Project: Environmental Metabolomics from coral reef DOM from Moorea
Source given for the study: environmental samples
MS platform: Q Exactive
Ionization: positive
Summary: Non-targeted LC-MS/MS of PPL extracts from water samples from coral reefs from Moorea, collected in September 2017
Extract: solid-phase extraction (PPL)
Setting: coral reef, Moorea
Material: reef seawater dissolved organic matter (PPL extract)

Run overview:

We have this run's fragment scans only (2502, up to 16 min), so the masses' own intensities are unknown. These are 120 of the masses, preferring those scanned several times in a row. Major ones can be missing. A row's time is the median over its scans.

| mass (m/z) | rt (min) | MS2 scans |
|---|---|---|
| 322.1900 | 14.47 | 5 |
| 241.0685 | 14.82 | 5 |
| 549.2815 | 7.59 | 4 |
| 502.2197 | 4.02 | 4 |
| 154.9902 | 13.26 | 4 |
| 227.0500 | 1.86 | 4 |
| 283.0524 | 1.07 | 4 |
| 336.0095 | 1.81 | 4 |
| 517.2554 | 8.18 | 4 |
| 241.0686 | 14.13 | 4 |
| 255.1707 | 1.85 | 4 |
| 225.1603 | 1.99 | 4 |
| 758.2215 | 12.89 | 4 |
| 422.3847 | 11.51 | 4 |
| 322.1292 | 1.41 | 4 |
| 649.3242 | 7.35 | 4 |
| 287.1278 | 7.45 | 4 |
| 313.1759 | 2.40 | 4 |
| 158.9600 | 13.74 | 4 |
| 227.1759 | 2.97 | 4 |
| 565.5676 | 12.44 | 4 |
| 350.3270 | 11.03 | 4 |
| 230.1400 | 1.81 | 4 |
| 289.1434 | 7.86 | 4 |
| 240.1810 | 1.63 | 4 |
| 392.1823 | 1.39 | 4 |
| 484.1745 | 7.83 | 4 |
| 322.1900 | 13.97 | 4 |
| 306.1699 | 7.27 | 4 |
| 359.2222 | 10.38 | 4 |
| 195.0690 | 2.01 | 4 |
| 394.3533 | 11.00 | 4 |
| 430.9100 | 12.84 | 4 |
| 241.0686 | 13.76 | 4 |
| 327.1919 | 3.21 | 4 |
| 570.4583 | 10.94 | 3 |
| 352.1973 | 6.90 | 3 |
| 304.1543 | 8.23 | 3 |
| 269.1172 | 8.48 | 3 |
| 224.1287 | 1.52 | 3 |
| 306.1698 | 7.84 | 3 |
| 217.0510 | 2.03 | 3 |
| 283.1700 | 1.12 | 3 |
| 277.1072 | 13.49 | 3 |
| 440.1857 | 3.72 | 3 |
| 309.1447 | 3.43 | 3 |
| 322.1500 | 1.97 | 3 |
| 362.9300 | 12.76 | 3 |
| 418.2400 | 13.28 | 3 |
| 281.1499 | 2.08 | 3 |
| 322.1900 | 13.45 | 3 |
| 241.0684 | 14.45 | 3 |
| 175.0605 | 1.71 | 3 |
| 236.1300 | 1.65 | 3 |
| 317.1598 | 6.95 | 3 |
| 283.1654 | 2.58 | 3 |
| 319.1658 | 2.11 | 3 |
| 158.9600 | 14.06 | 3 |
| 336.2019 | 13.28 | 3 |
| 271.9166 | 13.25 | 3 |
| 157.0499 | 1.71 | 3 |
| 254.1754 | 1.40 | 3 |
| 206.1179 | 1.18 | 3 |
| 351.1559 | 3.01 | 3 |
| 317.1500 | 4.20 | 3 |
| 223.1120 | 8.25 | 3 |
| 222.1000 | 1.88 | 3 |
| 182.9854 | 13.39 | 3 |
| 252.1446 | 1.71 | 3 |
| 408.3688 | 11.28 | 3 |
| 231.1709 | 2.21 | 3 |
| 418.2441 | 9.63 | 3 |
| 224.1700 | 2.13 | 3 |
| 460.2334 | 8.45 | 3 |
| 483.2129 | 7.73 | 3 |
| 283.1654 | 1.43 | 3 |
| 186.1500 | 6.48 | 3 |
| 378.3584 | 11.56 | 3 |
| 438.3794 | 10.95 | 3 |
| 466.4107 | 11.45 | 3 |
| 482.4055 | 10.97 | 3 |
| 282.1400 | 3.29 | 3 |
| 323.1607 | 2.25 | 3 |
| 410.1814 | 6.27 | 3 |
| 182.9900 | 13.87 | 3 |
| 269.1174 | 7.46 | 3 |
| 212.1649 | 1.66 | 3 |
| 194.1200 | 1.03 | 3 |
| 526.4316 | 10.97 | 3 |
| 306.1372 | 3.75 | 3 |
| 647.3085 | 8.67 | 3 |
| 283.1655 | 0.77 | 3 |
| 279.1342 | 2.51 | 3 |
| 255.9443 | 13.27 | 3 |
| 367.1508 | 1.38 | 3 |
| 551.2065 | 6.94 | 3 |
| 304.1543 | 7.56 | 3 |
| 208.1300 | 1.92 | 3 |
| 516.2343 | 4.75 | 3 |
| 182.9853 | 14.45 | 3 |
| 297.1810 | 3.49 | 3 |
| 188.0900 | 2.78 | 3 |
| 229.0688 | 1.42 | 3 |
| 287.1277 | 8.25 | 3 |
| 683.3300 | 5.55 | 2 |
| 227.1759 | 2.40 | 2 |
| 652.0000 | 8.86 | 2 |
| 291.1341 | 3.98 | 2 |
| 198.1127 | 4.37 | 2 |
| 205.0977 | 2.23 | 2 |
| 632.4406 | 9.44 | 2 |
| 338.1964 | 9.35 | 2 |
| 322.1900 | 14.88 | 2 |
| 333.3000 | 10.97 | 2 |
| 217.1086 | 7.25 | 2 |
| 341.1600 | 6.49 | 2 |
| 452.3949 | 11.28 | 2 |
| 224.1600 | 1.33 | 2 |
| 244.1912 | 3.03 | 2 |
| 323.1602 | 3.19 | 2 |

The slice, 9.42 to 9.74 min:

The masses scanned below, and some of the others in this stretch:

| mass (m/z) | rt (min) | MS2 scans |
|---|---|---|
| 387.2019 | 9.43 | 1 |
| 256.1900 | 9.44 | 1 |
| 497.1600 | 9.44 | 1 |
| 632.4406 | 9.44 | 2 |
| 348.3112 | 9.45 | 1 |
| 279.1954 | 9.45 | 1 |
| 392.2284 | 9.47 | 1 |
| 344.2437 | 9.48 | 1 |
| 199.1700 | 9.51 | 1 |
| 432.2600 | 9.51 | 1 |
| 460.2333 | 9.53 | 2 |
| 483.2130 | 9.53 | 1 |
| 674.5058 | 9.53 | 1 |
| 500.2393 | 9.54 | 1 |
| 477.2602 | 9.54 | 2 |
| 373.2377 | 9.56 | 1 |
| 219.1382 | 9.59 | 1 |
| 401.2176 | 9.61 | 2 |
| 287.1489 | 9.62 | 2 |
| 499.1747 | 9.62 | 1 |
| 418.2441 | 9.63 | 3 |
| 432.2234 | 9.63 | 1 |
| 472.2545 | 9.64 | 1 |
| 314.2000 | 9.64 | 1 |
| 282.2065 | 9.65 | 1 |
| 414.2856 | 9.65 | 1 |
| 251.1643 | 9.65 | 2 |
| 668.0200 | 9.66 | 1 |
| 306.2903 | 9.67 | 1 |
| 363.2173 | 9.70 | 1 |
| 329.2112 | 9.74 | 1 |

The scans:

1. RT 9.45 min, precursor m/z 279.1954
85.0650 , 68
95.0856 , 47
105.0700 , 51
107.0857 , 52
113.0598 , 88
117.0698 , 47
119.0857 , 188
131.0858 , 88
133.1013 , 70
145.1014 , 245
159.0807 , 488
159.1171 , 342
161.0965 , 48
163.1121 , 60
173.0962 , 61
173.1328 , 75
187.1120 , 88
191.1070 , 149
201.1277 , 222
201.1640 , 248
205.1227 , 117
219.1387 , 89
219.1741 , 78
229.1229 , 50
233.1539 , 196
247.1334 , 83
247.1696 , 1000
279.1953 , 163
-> Fragment formulas: 247.1696 C16H23O2+, 159.1171 C12H15+. Ion formula C17H27O3+; adduct and structure open. Confidence 1.00.

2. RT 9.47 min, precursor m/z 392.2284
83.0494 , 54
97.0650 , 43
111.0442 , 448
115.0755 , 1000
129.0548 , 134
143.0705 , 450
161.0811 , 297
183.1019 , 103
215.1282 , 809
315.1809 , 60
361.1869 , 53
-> Fragment formulas: 215.1282 C11H19O4+, 161.0811 C7H13O4+, 143.0705 C7H11O3+, 129.0548 C6H9O3+, 115.0755 C6H11O2+, 111.0442 C6H7O2+. Ion C18H34NO8+, likely [M+NH4]+ of C18H30O8; structure open. Confidence 1.00.
Possible structures for C18H30O8 [M+NH4]+ (probability): COC(=O)CCCCC(=O)OCCCCOC(=O)CCCCC(=O)OC, p=0.27; something else, p=0.73

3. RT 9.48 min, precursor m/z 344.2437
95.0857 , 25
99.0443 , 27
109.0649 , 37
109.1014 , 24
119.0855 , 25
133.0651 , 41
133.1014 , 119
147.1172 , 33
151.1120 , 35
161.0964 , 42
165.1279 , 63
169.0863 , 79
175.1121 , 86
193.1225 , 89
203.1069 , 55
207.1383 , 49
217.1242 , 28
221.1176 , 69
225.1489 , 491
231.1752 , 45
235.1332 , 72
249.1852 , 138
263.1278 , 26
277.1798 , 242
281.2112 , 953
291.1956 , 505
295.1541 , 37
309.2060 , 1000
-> Fragment formulas: 309.2060 C18H29O4+, 291.1956 C18H27O3+, 281.2112 C17H29O3+, 225.1489 C13H21O3+. Ion C18H34NO5+, likely [M+NH4]+ of C18H30O5; structure open. Confidence 0.99.

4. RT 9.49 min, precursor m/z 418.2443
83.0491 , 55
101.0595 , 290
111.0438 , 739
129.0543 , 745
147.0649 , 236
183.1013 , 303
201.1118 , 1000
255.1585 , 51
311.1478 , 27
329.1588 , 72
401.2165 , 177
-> Ion formula C20H36NO8+; adduct and structure open. Confidence 1.00.

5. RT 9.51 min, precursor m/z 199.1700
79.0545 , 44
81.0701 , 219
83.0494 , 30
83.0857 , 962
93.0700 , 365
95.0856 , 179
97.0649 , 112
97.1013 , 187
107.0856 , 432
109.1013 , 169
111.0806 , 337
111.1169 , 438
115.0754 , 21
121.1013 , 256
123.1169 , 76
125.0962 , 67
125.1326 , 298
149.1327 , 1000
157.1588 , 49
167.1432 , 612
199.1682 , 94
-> Fragment formulas: 149.1327 C11H17+, 83.0857 C6H11+. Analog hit: FA 14:1 methyl ester | [M+H]+ | delta -42.0470 | -C3H6. That gives C12H22O2 ([M+H]+). Most simply C3H6 fewer (shorter chain), position undetermined. The scaffold is a hypothesis.

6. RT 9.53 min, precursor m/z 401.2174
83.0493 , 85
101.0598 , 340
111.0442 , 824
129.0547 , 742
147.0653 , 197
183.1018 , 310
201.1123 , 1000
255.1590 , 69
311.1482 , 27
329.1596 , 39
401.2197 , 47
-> Assigned ions: 201.1123 C10H17O4+, 129.0547 C6H9O3+, 111.0442 C6H7O2+. Ion formula C20H33O8+; adduct and structure open. Confidence 1.00. Class: Carboxylic acids and derivatives.

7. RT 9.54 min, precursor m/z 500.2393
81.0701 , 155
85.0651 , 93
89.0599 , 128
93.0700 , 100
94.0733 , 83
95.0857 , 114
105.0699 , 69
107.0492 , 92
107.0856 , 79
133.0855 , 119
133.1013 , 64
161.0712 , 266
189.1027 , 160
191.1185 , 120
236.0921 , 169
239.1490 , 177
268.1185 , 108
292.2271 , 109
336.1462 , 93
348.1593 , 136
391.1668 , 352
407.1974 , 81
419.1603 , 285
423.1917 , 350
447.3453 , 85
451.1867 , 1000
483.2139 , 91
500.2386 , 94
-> Fragments: 451.1867 C25H27N2O6+, 423.1917 C24H27N2O5+, 419.1603 C24H23N2O5+, 391.1668 C23H23N2O4+, 239.1490 C10H23O6+, 161.0712 C9H9N2O+. Ion C26H34N3O7+, likely [M+NH4]+ of C26H30N2O7; structure open. Confidence 0.95.

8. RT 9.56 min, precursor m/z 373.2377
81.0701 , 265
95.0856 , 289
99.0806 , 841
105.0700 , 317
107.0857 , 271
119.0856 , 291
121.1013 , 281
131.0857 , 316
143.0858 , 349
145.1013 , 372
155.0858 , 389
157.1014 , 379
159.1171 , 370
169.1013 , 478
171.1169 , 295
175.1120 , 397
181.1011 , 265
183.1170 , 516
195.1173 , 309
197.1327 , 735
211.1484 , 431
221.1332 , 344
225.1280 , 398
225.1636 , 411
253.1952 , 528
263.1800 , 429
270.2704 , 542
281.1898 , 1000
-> Peaks explained: 281.1898 C20H25O+, 197.1327 C15H17+, 99.0806 C6H11O+. Ion formula C23H33O4+; adduct and structure open. Confidence 0.96.

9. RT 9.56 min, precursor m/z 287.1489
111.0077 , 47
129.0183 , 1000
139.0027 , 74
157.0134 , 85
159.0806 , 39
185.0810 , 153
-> Peaks explained: 185.0810 C9H13O4+, 157.0134 C6H5O5+, 129.0183 C5H5O4+, 111.0077 C5H3O3+. Ion C14H23O6+, likely [M+H]+ of C14H22O6; structure open. Confidence 0.86.

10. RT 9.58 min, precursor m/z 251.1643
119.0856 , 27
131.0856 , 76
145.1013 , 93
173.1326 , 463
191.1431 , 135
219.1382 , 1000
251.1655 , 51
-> Fragment formulas: 219.1382 C14H19O2+, 191.1431 C13H19O+, 173.1326 C13H17+, 145.1013 C11H13+. Ion formula C15H23O3+; adduct and structure open. Confidence 1.00.

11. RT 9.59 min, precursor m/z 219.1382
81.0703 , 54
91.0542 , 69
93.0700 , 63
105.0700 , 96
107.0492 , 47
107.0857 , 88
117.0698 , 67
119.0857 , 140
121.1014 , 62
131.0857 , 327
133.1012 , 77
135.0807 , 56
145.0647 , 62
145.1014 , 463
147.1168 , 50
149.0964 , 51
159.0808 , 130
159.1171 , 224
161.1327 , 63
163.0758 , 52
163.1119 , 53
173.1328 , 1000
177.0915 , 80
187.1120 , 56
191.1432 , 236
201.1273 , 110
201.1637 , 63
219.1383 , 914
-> Fragment formulas: 191.1432 C13H19O+, 173.1328 C13H17+, 145.1014 C11H13+, 131.0857 C10H11+. Ion formula C14H19O2+; adduct and structure open. Confidence 1.00.

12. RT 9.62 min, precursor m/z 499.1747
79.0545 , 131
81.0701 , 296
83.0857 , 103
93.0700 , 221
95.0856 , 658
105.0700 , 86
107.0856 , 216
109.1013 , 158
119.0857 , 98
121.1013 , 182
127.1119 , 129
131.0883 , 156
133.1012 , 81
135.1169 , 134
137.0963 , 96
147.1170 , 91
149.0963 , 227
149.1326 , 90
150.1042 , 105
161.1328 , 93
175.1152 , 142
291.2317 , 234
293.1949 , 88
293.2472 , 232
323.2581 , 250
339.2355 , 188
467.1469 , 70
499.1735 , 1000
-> Small ions: 149.0963 C10H13O+, 107.0856 C8H11+, 95.0856 C7H11+, 93.0700 C7H9+, 81.0701 C6H9+. No confident formula. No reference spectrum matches.

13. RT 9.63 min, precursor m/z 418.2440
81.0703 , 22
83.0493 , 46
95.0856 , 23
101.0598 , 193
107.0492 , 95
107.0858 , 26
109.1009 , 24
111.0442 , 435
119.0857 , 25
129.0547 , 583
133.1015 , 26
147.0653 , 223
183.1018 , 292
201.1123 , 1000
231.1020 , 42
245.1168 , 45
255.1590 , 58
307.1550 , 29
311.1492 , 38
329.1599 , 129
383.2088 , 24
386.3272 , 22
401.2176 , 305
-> Fragments: 401.2176 C20H33O8+, 201.1123 C10H17O4+, 183.1018 C10H15O3+, 147.0653 C6H11O4+, 129.0547 C6H9O3+, 111.0442 C6H7O2+. Ion formula C20H36NO8+; adduct and structure open. Confidence 1.00.

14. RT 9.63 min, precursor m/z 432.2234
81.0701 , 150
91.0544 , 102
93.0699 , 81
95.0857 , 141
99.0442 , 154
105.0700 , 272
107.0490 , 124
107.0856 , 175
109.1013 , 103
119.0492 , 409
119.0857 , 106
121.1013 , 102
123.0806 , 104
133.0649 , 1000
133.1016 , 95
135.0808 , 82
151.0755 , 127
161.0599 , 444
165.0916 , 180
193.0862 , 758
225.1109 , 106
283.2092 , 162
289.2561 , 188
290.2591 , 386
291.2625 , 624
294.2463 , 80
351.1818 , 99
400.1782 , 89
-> Peaks explained: 193.0862 C11H13O3+, 161.0599 C10H9O2+, 133.0649 C9H9O+. Ion formula C20H34NO9+; adduct and structure open. Confidence 0.97.

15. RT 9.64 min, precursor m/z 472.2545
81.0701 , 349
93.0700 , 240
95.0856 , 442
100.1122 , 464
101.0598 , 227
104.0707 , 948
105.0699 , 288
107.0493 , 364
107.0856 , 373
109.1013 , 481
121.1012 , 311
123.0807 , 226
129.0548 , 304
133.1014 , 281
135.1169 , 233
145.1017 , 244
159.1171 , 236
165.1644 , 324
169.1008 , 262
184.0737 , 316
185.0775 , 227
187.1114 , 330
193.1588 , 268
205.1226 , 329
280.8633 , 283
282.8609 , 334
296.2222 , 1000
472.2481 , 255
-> Mass differences fit C6H8O6 to 296.2222. Ranked ion formulas (unconfirmed): C23H38NO9+, score 0.72. If C23H38NO9+: fragments: 296.2222 C17H30NO3+, 109.1013 C8H13+, 95.0856 C7H11+. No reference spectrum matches.

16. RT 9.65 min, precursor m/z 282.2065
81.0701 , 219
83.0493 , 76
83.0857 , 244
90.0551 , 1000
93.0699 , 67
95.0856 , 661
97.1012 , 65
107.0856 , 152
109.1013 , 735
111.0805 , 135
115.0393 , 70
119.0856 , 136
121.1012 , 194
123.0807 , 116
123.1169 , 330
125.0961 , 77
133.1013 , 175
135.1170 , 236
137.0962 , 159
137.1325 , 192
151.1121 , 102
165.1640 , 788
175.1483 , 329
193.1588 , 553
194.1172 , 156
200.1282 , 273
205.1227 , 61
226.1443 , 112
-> Peaks explained: 165.1640 C12H21+, 109.1013 C8H13+, 95.0856 C7H11+, 90.0551 C3H8NO2+. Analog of FA 14:3 amide of alanine; mass difference -12.0000, -C. Formula C16H27NO3, [M+H]+. The scaffold is a hypothesis.

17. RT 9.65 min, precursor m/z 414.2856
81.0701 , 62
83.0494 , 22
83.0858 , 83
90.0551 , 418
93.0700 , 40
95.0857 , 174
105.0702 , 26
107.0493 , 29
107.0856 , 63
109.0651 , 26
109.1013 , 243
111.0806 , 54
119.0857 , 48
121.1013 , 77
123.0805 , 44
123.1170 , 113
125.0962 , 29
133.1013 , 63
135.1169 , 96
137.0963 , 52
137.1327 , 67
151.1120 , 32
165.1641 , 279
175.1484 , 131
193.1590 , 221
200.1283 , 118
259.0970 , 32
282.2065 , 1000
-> Fragments: 282.2065 C16H28NO3+, 165.1641 C12H21+, 109.1013 C8H13+, 90.0551 C3H8NO2+. Ion C22H40NO6+, likely [M+H]+ of C22H39NO6; structure open. Confidence 0.95. Class: Carboxylic acids and derivatives.

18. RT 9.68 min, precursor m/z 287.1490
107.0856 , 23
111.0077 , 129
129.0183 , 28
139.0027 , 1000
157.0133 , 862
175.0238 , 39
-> Fragments: 157.0133 C6H5O5+, 111.0077 C5H3O3+. Ion C14H23O6+, likely [M+H]+ of C14H22O6; structure open. Confidence 0.74. Class: Carboxylic acids and derivatives.

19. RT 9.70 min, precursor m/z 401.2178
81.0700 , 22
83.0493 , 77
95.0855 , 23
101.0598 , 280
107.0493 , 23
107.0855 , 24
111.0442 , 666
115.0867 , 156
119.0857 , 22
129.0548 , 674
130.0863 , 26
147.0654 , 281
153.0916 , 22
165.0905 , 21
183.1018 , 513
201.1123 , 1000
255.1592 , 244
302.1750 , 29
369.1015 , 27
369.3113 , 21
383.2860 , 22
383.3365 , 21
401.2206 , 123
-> Assigned ions: 201.1123 C10H17O4+, 183.1018 C10H15O3+, 129.0548 C6H9O3+, 111.0442 C6H7O2+. Ion formula C20H33O8+; adduct and structure open. Confidence 1.00. Class: Carboxylic acids and derivatives.

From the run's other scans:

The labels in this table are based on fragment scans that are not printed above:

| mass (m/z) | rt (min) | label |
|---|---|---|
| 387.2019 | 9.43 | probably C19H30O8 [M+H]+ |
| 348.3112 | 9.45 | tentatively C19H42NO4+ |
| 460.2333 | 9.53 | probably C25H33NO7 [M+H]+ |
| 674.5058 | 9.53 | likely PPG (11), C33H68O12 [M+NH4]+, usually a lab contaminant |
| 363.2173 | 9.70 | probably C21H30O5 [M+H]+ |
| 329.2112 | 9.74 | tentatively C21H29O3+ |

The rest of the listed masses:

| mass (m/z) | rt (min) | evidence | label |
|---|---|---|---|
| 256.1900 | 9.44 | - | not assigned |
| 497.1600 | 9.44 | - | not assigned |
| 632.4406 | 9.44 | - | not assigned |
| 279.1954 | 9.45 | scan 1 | C17H27O3+ |
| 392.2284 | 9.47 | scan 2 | probably C18H30O8 [M+NH4]+ |
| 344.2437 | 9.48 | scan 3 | probably C18H30O5 [M+NH4]+ |
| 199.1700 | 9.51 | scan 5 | probably C12H22O2 [M+H]+ |
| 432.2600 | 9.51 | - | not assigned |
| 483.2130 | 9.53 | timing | probably [M+H]+ of the molecule that gives 500.2393 (C26H30N2O7) |
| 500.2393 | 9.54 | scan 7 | probably C26H30N2O7 [M+NH4]+ |
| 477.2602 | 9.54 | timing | probably [M+NH4]+ of the molecule that gives 460.2333 (C25H33NO7) |
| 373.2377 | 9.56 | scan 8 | C23H33O4+ |
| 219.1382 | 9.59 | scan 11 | C14H19O2+ |
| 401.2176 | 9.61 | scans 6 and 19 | C20H33O8+ |
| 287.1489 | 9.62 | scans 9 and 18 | probably C14H22O6 [M+H]+ |
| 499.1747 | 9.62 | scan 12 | not assigned |
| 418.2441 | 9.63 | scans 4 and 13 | C20H36NO8+ |
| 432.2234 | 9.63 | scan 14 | C20H34NO9+ |
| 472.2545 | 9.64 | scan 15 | not assigned |
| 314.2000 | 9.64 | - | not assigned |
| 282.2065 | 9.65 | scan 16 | probably C16H27NO3 [M+H]+ |
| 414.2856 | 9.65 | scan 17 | probably C22H39NO6 [M+H]+ |
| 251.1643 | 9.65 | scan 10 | C15H23O3+ |
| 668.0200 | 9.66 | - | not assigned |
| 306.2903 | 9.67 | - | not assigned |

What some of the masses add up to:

- At 9.53 min, 2 masses probably come from one molecule, C25H33NO7: 460.2333 [M+H]+ and 477.2602 [M+NH4]+.
- At 9.54 min, 2 masses probably come from one molecule, C26H30N2O7: 500.2393 [M+NH4]+ and 483.2130 [M+H]+.